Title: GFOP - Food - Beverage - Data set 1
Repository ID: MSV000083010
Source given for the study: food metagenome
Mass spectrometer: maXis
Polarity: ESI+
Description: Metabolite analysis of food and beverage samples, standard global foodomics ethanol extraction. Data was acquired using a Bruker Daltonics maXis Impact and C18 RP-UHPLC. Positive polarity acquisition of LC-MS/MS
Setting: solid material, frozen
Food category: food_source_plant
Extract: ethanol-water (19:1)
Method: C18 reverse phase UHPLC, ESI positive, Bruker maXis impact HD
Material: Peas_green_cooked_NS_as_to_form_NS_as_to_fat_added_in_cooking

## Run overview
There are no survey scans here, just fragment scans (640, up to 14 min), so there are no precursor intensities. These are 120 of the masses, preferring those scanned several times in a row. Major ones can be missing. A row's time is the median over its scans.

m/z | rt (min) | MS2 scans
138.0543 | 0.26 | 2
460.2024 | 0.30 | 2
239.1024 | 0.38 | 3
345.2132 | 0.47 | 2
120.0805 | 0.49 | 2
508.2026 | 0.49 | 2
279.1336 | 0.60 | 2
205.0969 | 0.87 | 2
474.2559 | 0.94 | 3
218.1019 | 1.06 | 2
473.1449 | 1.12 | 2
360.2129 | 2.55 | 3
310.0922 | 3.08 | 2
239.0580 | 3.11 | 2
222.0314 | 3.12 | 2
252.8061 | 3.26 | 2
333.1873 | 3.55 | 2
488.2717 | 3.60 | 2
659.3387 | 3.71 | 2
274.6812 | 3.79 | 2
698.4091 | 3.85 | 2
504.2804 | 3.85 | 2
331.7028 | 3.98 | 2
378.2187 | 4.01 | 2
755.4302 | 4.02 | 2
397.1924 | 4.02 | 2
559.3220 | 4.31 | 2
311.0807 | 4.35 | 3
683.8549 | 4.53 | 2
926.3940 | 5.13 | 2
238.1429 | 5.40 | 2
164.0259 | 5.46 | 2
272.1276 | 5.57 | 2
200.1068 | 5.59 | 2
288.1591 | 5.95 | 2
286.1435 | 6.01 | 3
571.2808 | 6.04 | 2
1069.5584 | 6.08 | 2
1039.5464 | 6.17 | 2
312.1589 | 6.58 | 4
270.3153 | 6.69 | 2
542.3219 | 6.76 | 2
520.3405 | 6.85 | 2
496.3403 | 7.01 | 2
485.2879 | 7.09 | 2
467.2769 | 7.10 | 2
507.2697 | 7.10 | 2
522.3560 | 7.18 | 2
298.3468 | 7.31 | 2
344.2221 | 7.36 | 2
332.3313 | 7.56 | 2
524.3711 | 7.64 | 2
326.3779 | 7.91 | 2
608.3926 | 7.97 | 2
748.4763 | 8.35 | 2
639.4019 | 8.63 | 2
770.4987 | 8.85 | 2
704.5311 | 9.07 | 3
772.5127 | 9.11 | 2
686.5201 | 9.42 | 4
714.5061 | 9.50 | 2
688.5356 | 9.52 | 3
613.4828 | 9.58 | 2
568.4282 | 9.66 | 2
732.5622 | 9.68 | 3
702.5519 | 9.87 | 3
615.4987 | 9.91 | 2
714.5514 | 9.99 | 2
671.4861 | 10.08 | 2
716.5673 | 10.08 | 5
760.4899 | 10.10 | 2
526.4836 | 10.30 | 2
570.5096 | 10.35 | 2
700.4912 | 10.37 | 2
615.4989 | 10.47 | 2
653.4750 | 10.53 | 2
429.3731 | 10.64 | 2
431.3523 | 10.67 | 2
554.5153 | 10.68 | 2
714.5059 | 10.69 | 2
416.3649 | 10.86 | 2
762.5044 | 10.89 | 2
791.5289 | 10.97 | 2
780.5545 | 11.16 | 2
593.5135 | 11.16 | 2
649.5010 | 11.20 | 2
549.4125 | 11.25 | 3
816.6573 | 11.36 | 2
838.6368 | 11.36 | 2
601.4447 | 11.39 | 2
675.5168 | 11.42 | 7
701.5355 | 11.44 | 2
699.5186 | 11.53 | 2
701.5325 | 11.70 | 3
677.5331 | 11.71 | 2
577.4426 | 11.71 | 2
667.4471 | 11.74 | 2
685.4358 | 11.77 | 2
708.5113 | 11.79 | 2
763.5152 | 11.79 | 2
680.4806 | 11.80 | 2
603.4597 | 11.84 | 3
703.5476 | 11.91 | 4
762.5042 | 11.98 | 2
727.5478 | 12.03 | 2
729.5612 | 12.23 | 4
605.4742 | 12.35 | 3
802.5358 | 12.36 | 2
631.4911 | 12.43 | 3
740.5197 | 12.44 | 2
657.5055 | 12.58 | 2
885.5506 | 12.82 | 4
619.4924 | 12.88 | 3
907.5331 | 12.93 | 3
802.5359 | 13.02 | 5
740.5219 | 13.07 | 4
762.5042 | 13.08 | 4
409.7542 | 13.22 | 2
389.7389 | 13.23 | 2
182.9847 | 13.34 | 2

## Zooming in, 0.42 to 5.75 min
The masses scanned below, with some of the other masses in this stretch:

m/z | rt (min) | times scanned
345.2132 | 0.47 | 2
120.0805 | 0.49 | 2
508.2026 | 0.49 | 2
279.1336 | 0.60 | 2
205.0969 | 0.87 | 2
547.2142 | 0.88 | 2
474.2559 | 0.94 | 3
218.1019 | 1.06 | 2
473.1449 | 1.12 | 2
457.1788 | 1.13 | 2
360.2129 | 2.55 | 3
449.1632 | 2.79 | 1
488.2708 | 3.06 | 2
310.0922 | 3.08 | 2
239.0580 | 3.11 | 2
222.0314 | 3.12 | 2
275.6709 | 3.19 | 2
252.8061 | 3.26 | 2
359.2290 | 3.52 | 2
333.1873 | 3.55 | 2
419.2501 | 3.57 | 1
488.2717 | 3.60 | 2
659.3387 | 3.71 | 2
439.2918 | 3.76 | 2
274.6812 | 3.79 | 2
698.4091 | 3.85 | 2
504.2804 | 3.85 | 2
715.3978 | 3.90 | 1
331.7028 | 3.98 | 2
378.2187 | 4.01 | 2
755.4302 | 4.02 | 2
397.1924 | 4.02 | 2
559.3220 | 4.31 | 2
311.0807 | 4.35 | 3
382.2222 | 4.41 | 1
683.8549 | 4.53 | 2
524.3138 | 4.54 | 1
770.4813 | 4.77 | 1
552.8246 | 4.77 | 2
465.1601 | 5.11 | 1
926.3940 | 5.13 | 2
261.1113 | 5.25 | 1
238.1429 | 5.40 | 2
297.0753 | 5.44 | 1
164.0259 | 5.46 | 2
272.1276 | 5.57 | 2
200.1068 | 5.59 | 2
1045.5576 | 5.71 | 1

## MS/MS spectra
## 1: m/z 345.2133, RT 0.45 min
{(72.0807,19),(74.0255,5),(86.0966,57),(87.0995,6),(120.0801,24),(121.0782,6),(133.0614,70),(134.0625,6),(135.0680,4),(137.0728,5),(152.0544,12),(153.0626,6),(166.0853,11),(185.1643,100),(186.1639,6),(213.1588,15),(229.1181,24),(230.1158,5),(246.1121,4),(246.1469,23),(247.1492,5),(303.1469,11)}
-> Likely formula C15H28N4O5 ([M+H]+, ion C15H29N4O5+). Estimated probability 0.96. Class: Polypeptides.
Peak formulas, by exact mass:
- 229.1181: C10H17N2O4+ (loss of C5H12N2O)
- 213.1588: C11H21N2O2+ (loss of C4H8N2O3)
- 185.1643: C10H21N2O+ (loss of C5H8N2O4)
- 166.0853: C9H12NO2+ (loss of C6H17N3O3)
- 152.0544: C4H10NO5+ (loss of C11H19N3)
- 133.0614: C4H9N2O3+
- 120.0801: C8H10N+
- 86.0966: C5H12N+
- 72.0807: C4H10N+
Candidates for C15H28N4O5 [M+H]+, with the chance of each:
- Val-Leu-Asn, CC(C)CC(NC(=O)C(N)C(C)C)C(=O)NC(CC(N)=O)C(=O)O 21%
- Val-Ile-Asn, CCC(C)C(NC(=O)C(N)C(C)C)C(=O)NC(CC(N)=O)C(=O)O 8%
- other 71%

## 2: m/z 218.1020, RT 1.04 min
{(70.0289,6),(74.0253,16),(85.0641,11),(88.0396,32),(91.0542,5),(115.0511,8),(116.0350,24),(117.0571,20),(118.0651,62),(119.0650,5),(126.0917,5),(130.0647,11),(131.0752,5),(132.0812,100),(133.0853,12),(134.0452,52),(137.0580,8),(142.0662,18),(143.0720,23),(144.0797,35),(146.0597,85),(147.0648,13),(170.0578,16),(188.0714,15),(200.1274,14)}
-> Composition C9H16NO5+; not identified further. Estimated probability 0.98. Class: Carboxylic acids and derivatives. A better scan would help confirm this.
Peak formulas, by exact mass:
- 170.0578: C8H10O4+•
- 146.0597: C9H8NO+
- 134.0452: C4H8NO4+ (loss of C5H8O)
- 126.0917: C7H12NO+ (loss of C2H4O4)
- 118.0651: C8H8N+
- 117.0571: C8H7N+•
- 116.0350: C4H6NO3+ (loss of C5H10O2)
- 91.0542: C7H7+
- 88.0396: C3H6NO2+ (loss of C6H10O3)
- 85.0641: C5H9O+ (loss of C4H7NO4)
- 70.0289: C3H4NO+ (loss of C6H12O4)

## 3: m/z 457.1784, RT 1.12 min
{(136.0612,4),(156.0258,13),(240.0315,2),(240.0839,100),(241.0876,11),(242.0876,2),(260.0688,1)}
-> Likely formula C9H15NO5 ([2M+Na]+, ion C18H30N2NaO10+). Estimated probability 0.92. Class: Carboxylic acids and derivatives. This ion alone may not settle the call.
Peak formulas, by exact mass:
- 240.0839: C9H15NNaO5+
- 156.0258: C4H7NNaO4+

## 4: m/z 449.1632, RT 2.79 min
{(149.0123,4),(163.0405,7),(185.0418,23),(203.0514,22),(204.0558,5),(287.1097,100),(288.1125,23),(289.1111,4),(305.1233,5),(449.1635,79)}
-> Likely formula C17H30O12 ([M+Na]+, ion C17H30NaO12+). Estimated probability 0.98.
Peak formulas, by exact mass:
- 449.1635: C17H30NaO12+ precursor
- 305.1233: C13H21O8+ (loss of C4H9NaO4)
- 287.1097: C11H20NaO7+ (loss of C6H10O5)
- 203.0514: C6H12NaO6+
- 185.0418: C6H10NaO5+
Candidates for C17H30O12 [M+Na]+, with the chance of each:
- CC(C)CC(=O)OC1C(CO)OC(OC2(CO)OC(CO)C(O)C2O)C(O)C1O 4%
- CC(C)CC(=O)OC1C(OC2(CO)OC(CO)C(O)C2O)OC(CO)C(O)C1O 3%
- beta-Fructofuranosyl 4-O-(2-methylbutanoyl)-glucopyranoside, CCC(C)C(=O)OC1C(CO)OC(OC2(CO)OC(CO)C(O)C2O)C(O)C1O 3%
- other 90%

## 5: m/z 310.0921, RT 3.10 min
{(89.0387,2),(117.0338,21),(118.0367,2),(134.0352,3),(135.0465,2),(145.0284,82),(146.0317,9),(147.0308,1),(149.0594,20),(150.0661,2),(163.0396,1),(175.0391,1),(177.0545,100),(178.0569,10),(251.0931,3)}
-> Composition C14H16NO7+; not identified further. Estimated probability 0.99.
Peak formulas, by exact mass:
- 177.0545: C10H9O3+ (loss of C4H7NO4)
- 149.0594: C9H9O2+ (loss of C5H7NO5)
- 145.0284: C9H5O2+ (loss of C5H11NO5)
- 117.0338: C8H5O+ (loss of C6H11NO6)

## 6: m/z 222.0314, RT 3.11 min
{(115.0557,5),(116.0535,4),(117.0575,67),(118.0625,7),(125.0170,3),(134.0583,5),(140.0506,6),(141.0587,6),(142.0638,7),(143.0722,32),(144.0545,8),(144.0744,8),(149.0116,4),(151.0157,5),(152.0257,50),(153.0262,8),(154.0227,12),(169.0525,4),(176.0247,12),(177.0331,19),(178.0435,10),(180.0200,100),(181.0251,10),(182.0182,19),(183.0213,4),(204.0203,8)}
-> Composition C11H9ClNO2+; not identified further. This ion alone may not settle the call. Estimated probability 0.98.
Peak formulas, by exact mass:
- 204.0203: C11H7ClNO+ (loss of H2O)
- 180.0200: C9H7ClNO+ (loss of C2H2O)
- 177.0331: C10H8ClN+•
- 176.0247: C10H7ClN+ (loss of CH2O2)
- 152.0257: C8H7ClN+ (loss of C3H2O2)
- 143.0722: C10H9N+•
- 117.0575: C8H7N+•

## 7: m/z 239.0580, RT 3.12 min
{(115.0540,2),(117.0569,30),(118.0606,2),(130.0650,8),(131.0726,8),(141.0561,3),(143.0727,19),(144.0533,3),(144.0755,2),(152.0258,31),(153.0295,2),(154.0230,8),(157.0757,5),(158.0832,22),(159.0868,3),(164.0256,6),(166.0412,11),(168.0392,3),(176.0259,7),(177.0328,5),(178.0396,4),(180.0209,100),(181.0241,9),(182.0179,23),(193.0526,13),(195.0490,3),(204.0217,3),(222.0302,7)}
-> Likely formula C11H11ClN2O2 ([M+H]+, ion C11H12ClN2O2+). Estimated probability 1.00.
Peak formulas, by exact mass:
- 222.0302: C11H9ClNO2+ (loss of NH3)
- 193.0526: C10H10ClN2+ (loss of CH2O2)
- 180.0209: C9H7ClNO+ (loss of C2H5NO)
- 176.0259: C10H7ClN+ (loss of CH5NO2)
- 166.0412: C9H9ClN+ (loss of C2H3NO2)
- 164.0256: C9H7ClN+ (loss of C2H5NO2)
- 158.0832: C10H10N2+•
- 157.0757: C10H9N2+ (loss of CH3ClO2)
- 152.0258: C8H7ClN+ (loss of C3H5NO2)
- 143.0727: C10H9N+•
- 130.0650: C9H8N+ (loss of C2H4ClNO2)
- 117.0569: C8H7N+•
Candidates for C11H11ClN2O2 [M+H]+, with the chance of each:
- NC(Cc1c[nH]c2cc(Cl)ccc12)C(=O)O 21%
- NC(Cc1c[nH]c2c(Cl)cccc12)C(=O)O 17%
- 2-amino-3-(4-chloro-1H-indol-3-yl)propanoic acid, NC(Cc1c[nH]c2cccc(Cl)c12)C(=O)O 10%
- 5-chloro-dl-tryptophan, NC(Cc1c[nH]c2ccc(Cl)cc12)C(=O)O 5%
- other 47%

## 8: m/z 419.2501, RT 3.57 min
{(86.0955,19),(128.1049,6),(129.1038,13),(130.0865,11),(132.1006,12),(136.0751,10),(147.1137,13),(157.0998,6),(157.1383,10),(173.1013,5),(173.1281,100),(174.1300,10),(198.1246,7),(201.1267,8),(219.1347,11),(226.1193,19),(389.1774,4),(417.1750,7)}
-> Likely formula C18H34N4O7 ([M+H]+, ion C18H35N4O7+). Estimated probability 0.92. Class: Polypeptides.
Peak formulas, by exact mass:
- 219.1347: C9H19N2O4+
- 201.1267: C14H17O+
- 173.1281: C8H17N2O2+
- 136.0751: C8H10NO+
- 130.0865: C6H12NO2+
- 86.0955: C5H12N+
Candidates for C18H34N4O7 [M+H]+, with the chance of each:
- CC(C)CC(NC(=O)C(CO)NC(=O)C(CC(C)C)NC(=O)C(N)CO)C(=O)O (in silico) 4%
- CCC(C)C(NC(=O)C(N)CO)C(=O)NC(CO)C(=O)NC(CC(C)C)C(=O)O (in silico) 3%
- CCC(C)C(NC(=O)C(CO)NC(=O)C(NC(=O)C(N)CO)C(C)CC)C(=O)O (in silico) 3%
- other 90%

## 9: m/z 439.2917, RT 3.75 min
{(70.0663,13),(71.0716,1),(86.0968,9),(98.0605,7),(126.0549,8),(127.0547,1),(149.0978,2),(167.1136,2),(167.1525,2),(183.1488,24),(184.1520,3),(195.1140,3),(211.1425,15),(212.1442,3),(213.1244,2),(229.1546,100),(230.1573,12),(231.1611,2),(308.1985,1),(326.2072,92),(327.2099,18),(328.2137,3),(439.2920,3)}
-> Likely formula C22H38N4O5 ([M+H]+, ion C22H39N4O5+). Estimated probability 1.00. Class: Polypeptides.
Peak formulas, by exact mass:
- 439.2920: C22H39N4O5+ precursor
- 326.2072: C16H28N3O4+ (loss of C6H11NO)
- 229.1546: C11H21N2O3+
- 211.1425: C11H19N2O2+
- 183.1488: C10H19N2O+
- 126.0549: C6H8NO2+
- 98.0605: C5H8NO+
- 86.0968: C5H12N+
Candidates for C22H38N4O5 [M+H]+, with the chance of each:
- CC(C)CC(N)C(=O)N1CCCC1C(=O)N1CCCC1C(=O)NC(CC(C)C)C(=O)O 13%
- CCC(C)C(N)C(=O)N1CCCC1C(=O)N1CCCC1C(=O)NC(CC(C)C)C(=O)O (in silico) 6%
- CCC(C)C(N)C(=O)N1CCCC1C(=O)N1CCCC1C(=O)NC(C(=O)O)C(C)CC (in silico) 5%
- CCC(C)C(NC(=O)C1CCCN1C(=O)C1CCCN1C(=O)C(N)CC(C)C)C(=O)O (in silico) 4%
- other 72%

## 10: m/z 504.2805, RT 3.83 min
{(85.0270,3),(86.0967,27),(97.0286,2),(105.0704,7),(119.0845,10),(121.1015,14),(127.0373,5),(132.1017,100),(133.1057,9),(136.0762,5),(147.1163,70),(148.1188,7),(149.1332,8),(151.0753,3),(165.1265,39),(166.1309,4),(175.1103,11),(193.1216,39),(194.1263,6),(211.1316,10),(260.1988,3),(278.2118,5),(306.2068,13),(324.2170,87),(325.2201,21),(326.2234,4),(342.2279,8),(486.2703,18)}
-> Composition C24H42NO10+; not identified further. Estimated probability 0.97.
Peak formulas, by exact mass:
- 486.2703: C24H40NO9+ (loss of H2O)
- 342.2279: C18H32NO5+ (loss of C6H10O5)
- 324.2170: C18H30NO4+ (loss of C6H12O6)
- 306.2068: C18H28NO3+ (loss of C6H14O7)
- 278.2118: C17H28NO2+
- 211.1316: C12H19O3+
- 193.1216: C12H17O2+
- 165.1265: C11H17O+
- 149.1332: C11H17+
- 147.1163: C11H15+
- 136.0762: C8H10NO+
- 132.1017: C6H14NO2+
- 121.1015: C9H13+
- 119.0845: C9H11+
- 105.0704: C8H9+
- 86.0967: C5H12N+

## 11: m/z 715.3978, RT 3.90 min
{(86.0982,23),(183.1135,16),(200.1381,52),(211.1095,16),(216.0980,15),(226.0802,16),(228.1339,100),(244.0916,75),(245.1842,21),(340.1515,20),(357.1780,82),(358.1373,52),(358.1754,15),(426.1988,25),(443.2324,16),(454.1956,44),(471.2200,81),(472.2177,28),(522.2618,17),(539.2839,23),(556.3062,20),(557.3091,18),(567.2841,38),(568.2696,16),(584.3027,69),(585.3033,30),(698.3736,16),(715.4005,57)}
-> Likely formula C31H54N8O11 ([M+H]+, ion C31H55N8O11+). Estimated probability 0.98.
Peak formulas, by exact mass:
- 715.4005: C31H55N8O11+ precursor
- 698.3736: C31H52N7O11+ (loss of NH3)
- 568.2696: C24H38N7O9+ (loss of C7H17NO2)
- 557.3091: C28H41N6O6+
- 556.3062: C24H42N7O8+ (loss of C7H13NO3)
- 472.2177: C22H34NO10+
- 454.1956: C21H30N2O9+•
- 244.0916: C9H14N3O5+
- 228.1339: C10H18N3O3+
- 211.1095: C13H13N3+•
- 200.1381: C9H18N3O2+

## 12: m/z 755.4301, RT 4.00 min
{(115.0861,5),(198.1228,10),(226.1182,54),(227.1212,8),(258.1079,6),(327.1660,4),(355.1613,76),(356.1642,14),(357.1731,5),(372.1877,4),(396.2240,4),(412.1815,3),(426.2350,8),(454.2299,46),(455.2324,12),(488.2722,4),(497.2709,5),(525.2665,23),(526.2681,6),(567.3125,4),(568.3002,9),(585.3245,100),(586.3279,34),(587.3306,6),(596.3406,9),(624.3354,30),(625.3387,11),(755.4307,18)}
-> Likely formula C34H58N8O11 ([M+H]+, ion C34H59N8O11+). Estimated probability 0.91.
Peak formulas, by exact mass:
- 755.4307: C34H59N8O11+ precursor
- 568.3002: C31H42N3O7+
- 226.1182: C10H16N3O3+
- 198.1228: C9H16N3O2+
- 115.0861: C5H11N2O+

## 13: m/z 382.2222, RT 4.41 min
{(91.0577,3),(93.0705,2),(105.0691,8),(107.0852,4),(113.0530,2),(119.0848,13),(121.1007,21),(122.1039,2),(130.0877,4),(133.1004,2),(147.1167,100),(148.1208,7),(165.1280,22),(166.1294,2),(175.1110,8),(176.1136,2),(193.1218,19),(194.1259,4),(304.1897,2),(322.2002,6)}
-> Composition C20H32NO6+; not identified further. Estimated probability 0.99.
Peak formulas, by exact mass:
- 322.2002: C18H28NO4+ (loss of C2H4O2)
- 193.1218: C12H17O2+ (loss of C8H15NO4)
- 175.1110: C12H15O+
- 165.1280: C11H17O+
- 147.1167: C11H15+
- 121.1007: C9H13+
- 119.0848: C9H11+
- 105.0691: C8H9+

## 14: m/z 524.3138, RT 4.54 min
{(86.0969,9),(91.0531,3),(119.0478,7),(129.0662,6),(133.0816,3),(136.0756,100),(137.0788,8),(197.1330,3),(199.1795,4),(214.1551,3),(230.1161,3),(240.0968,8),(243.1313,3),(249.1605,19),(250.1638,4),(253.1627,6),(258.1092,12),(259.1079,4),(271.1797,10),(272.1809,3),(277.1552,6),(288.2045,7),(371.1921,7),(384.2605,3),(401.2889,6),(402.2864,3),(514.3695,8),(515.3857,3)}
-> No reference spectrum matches. Formula: undetermined. Fragments with one fitting formula: 136.0756 C8H10NO+, 86.0969 C5H12N+. Commonly read as 136.0756 (tyrosine immonium), though other structures fit.

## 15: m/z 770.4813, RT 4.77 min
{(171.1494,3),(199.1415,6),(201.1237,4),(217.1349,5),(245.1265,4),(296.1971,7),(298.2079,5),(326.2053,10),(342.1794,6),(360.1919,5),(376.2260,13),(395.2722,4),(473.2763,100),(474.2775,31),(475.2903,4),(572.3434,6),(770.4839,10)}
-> Likely formula C40H63N7O8 ([M+H]+, ion C40H64N7O8+). Estimated probability 0.95. Class: Polypeptides.
Peak formulas, by exact mass:
- 770.4839: C40H64N7O8+ precursor
- 572.3434: C30H46N5O6+ (loss of C10H18N2O2)
- 376.2260: C25H30NO2+
- 342.1794: C19H24N3O3+
- 298.2079: C10H28N5O5+
- 296.1971: C15H26N3O3+
Candidates for C40H63N7O8 [M+H]+, with the chance of each:
- CC(C)CC(NC(=O)C(Cc1ccccc1)NC(=O)C1CCCN1C(=O)C1CCCN1C(=O)C(NC(=O)C(NC(=O)C(N)C(C)C)C(C)C)C(C)C)C(=O)O (in silico) 15%
- other 85%

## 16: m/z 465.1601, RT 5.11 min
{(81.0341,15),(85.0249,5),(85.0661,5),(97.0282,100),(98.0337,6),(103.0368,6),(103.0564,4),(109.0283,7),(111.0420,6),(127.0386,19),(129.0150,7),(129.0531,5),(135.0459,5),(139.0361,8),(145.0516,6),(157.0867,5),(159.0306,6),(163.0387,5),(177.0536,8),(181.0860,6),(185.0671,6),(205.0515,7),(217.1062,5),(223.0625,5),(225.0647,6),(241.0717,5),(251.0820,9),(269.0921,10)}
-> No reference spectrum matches. Formula: undetermined. Fragments with one fitting formula: 109.0283 C6H5O2+, 81.0341 C5H5O+.

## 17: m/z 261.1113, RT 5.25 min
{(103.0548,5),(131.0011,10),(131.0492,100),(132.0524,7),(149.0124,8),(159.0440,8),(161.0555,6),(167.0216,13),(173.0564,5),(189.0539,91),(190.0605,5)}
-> Composition C15H17O4+; not identified further. Estimated probability 1.00. Class: Coumarins and derivatives.
Peak formulas, by exact mass:
- 189.0539: C11H9O3+ (loss of C4H8O)
- 159.0440: C10H7O2+ (loss of C5H10O2)
- 131.0492: C9H7O+ (loss of C6H10O3)
- 103.0548: C8H7+ (loss of C7H10O4)

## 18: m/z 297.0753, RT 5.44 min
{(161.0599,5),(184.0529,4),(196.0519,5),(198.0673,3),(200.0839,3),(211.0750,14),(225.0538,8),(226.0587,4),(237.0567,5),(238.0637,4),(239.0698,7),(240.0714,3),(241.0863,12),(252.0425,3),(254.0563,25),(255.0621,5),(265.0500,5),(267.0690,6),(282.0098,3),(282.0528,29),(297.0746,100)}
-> Composition C17H13O5+; not identified further. Estimated probability 1.00. Class: Isoflavonoids.
Peak formulas, by exact mass:
- 297.0746: C17H13O5+ precursor
- 282.0528: C16H10O5+•
- 265.0500: C16H9O4+ (loss of CH4O)
- 254.0563: C15H10O4+•
- 252.0425: C15H8O4+•
- 241.0863: C15H13O3+ (loss of C2O2)
- 239.0698: C15H11O3+ (loss of C2H2O2)
- 225.0538: C14H9O3+ (loss of C3H4O2)
- 211.0750: C14H11O2+ (loss of C3H2O3)
- 198.0673: C13H10O2+•
- 196.0519: C13H8O2+•
- 161.0599: C10H9O2+ (loss of C7H4O3)

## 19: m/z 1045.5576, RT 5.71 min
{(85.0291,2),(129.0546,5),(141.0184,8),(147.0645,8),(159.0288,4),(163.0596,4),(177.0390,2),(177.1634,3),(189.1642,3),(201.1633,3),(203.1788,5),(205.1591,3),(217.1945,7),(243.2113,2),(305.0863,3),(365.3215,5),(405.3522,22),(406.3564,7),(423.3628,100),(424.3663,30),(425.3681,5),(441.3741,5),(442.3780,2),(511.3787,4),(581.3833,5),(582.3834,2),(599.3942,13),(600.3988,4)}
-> Likely formula C52H84O21 ([M+H]+, ion C52H85O21+). Estimated probability 0.95.
Peak formulas, by exact mass:
- 599.3942: C36H55O7+
- 581.3833: C36H53O6+
- 441.3741: C30H49O2+
- 423.3628: C30H47O+
- 405.3522: C30H45+
- 365.3215: C27H41+
- 217.1945: C16H25+
- 203.1788: C15H23+
- 159.0288: C6H7O5+
- 147.0645: C6H11O4+
- 141.0184: C6H5O4+
- 129.0546: C6H9O3+
Candidates for C52H84O21 [M+H]+, with the chance of each:
- CC1OC(OC2C(OC3C(OC4CCC5(C)C(CCC6(C)C5CC=C5C7CC(C)(C)CC(OC8OCC(O)C(O)C8O)C7(C)CCC56C)C4(C)CO)OC(C(=O)O)C(O)C3O)OCC(O)C2O)C(O)C(O)C1O 18%
- other 82%

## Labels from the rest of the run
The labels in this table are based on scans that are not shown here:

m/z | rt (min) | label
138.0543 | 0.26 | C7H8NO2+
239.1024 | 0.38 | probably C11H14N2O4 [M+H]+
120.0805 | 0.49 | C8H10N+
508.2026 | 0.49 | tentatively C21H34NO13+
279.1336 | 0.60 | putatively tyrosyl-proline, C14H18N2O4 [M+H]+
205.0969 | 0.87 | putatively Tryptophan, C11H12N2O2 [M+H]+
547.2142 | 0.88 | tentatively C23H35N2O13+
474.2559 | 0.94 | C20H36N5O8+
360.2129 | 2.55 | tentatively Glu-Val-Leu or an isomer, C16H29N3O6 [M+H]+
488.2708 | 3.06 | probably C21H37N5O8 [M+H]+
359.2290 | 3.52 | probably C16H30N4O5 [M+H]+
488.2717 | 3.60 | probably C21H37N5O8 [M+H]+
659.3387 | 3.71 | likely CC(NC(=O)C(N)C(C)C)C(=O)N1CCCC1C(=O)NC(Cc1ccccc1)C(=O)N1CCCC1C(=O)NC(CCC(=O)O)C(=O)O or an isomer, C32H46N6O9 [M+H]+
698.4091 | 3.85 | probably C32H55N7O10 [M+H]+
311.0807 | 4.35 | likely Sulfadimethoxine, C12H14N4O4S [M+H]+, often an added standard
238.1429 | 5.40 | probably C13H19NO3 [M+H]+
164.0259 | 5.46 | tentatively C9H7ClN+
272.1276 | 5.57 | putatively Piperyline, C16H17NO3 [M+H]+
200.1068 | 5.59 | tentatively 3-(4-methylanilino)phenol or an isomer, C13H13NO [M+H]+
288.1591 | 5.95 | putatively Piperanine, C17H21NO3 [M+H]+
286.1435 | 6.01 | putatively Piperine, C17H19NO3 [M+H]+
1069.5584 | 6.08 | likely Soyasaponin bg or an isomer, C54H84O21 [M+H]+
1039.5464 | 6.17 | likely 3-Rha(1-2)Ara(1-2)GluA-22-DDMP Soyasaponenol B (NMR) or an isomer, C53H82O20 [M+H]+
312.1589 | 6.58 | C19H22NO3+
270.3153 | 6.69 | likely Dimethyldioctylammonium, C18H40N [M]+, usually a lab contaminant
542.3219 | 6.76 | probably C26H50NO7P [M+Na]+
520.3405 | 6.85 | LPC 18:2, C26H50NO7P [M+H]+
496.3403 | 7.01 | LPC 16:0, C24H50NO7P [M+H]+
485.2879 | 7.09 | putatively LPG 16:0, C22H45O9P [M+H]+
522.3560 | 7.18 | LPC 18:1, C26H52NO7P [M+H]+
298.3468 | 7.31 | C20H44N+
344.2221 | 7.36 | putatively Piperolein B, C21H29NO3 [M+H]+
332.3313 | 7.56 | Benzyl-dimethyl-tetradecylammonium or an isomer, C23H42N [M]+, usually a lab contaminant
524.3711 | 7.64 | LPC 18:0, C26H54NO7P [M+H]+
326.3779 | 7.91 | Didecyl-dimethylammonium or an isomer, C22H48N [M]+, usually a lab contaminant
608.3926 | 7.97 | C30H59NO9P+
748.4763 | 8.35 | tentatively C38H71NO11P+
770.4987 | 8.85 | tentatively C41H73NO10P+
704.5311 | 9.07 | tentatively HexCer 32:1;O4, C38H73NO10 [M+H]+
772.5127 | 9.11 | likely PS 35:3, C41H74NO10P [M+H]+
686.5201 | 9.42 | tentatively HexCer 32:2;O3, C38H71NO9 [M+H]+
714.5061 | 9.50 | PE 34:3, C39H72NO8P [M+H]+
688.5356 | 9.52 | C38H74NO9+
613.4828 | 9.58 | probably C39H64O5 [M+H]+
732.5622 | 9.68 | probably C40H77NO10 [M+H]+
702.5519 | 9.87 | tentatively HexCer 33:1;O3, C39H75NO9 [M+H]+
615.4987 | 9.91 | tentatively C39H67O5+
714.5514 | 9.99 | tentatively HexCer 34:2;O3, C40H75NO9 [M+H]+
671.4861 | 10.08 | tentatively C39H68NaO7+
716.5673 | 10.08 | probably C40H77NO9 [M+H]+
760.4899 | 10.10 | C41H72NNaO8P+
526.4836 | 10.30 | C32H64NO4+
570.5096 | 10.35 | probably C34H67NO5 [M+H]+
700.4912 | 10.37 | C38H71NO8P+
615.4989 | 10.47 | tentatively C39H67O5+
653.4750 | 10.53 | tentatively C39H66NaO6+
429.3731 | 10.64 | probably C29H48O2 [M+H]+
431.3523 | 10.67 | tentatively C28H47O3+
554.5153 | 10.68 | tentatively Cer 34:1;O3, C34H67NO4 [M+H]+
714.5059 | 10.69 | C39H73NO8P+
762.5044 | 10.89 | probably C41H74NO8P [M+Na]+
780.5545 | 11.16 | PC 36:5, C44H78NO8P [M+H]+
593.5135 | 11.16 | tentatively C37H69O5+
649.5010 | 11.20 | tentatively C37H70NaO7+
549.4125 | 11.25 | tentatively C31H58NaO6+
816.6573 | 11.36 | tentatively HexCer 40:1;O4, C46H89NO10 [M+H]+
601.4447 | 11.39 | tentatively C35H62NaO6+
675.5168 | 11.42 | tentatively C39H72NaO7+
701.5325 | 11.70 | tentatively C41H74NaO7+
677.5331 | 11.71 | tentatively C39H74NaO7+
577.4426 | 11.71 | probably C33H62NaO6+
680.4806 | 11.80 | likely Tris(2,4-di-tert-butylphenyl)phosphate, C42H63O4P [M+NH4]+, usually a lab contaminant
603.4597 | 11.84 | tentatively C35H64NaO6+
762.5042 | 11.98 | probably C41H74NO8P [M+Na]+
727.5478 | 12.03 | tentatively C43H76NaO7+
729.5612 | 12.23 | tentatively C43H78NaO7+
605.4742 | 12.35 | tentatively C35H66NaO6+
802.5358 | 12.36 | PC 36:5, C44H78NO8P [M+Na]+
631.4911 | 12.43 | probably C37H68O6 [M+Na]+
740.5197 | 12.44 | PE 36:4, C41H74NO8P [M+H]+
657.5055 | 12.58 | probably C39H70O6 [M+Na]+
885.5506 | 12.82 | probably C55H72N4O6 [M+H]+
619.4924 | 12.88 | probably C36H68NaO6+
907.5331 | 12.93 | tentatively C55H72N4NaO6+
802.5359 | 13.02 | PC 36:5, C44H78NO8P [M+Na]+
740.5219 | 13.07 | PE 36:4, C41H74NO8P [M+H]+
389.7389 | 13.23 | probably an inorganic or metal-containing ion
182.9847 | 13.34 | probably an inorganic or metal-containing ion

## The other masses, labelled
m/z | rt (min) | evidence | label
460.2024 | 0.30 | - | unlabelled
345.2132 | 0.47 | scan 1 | probably C15H28N4O5 [M+H]+
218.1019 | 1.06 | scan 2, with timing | probably [M+H]+ of the molecule that gives 457.1788 (C9H15NO5)
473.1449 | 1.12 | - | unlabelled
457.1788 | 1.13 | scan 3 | probably C9H15NO5 [2M+Na]+
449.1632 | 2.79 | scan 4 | probably C17H30O12 [M+Na]+
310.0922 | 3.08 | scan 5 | C14H16NO7+
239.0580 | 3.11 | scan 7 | probably C11H11ClN2O2 [M+H]+
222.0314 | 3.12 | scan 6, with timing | probably [M+H-NH3]+ of the molecule that gives 239.0580 (C11H11ClN2O2)
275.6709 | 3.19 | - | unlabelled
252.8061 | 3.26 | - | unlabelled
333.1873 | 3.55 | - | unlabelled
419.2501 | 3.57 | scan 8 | probably C18H34N4O7 [M+H]+
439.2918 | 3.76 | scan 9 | probably C22H38N4O5 [M+H]+
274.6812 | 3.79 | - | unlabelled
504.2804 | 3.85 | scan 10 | C24H42NO10+
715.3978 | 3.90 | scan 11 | probably C31H54N8O11 [M+H]+
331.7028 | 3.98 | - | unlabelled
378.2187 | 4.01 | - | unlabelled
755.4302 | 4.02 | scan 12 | probably C34H58N8O11 [M+H]+
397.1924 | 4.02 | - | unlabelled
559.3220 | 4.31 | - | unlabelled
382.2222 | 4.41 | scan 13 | C20H32NO6+
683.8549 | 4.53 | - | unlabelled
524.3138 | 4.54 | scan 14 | unlabelled
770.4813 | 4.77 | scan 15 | probably C40H63N7O8 [M+H]+
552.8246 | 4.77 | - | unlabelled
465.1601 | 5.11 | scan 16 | unlabelled
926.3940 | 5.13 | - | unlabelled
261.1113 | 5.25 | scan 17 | C15H17O4+
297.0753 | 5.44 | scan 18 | C17H13O5+
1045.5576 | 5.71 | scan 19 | probably C52H84O21 [M+H]+
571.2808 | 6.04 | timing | probably [2M+H]+ of the molecule that gives 286.1435 (putatively Piperine)
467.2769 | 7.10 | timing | probably [M+H-H2O]+ of the molecule that gives 485.2879 (putatively LPG 16:0)
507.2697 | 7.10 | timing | probably [M+Na]+ of the molecule that gives 485.2879 (putatively LPG 16:0)
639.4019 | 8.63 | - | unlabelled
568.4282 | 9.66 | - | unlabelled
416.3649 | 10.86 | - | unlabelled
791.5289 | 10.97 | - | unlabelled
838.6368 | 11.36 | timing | probably [M+Na]+ of the molecule that gives 816.6573 (tentatively HexCer 40:1;O4)
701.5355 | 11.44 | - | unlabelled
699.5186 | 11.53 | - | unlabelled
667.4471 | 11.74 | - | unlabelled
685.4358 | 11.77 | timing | probably [M+Na]+ of the molecule that gives 680.4806 (likely Tris(2,4-di-tert-butylphenyl)phosphate), usually a lab contaminant
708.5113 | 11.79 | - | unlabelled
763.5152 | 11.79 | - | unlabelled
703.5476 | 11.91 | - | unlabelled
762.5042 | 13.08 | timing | probably [M+Na]+ of the molecule that gives 740.5219 (PE 36:4)
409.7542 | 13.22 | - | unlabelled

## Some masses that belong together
- At 1.13 min, 2 masses probably come from one molecule, C9H15NO5: 457.1788 [2M+Na]+ and 218.1019 [M+H]+.
- At 3.11 min, 2 masses probably come from one molecule, C11H11ClN2O2: 239.0580 [M+H]+ and 222.0314 [M+H-NH3]+.
- At 6.01 min, 2 masses probably come from one molecule, putatively Piperine (C17H19NO3): 286.1435 [M+H]+ and 571.2808 [2M+H]+.
- At 7.09 min, 3 masses probably come from one molecule, putatively LPG 16:0 (C22H45O9P): 485.2879 [M+H]+, 507.2697 [M+Na]+ and 467.2769 [M+H-H2O]+.
- At 11.36 min, 2 masses probably come from one molecule, tentatively HexCer 40:1;O4 (C46H89NO10): 816.6573 [M+H]+ and 838.6368 [M+Na]+.
- At 11.80 min, 2 masses probably come from one molecule, likely Tris(2,4-di-tert-butylphenyl)phosphate (C42H63O4P), usually a lab contaminant: 680.4806 [M+NH4]+ and 685.4358 [M+Na]+.
- At 13.07 min, 2 masses probably come from one molecule, PE 36:4 (C41H74NO8P): 740.5219 [M+H]+ and 762.5042 [M+Na]+.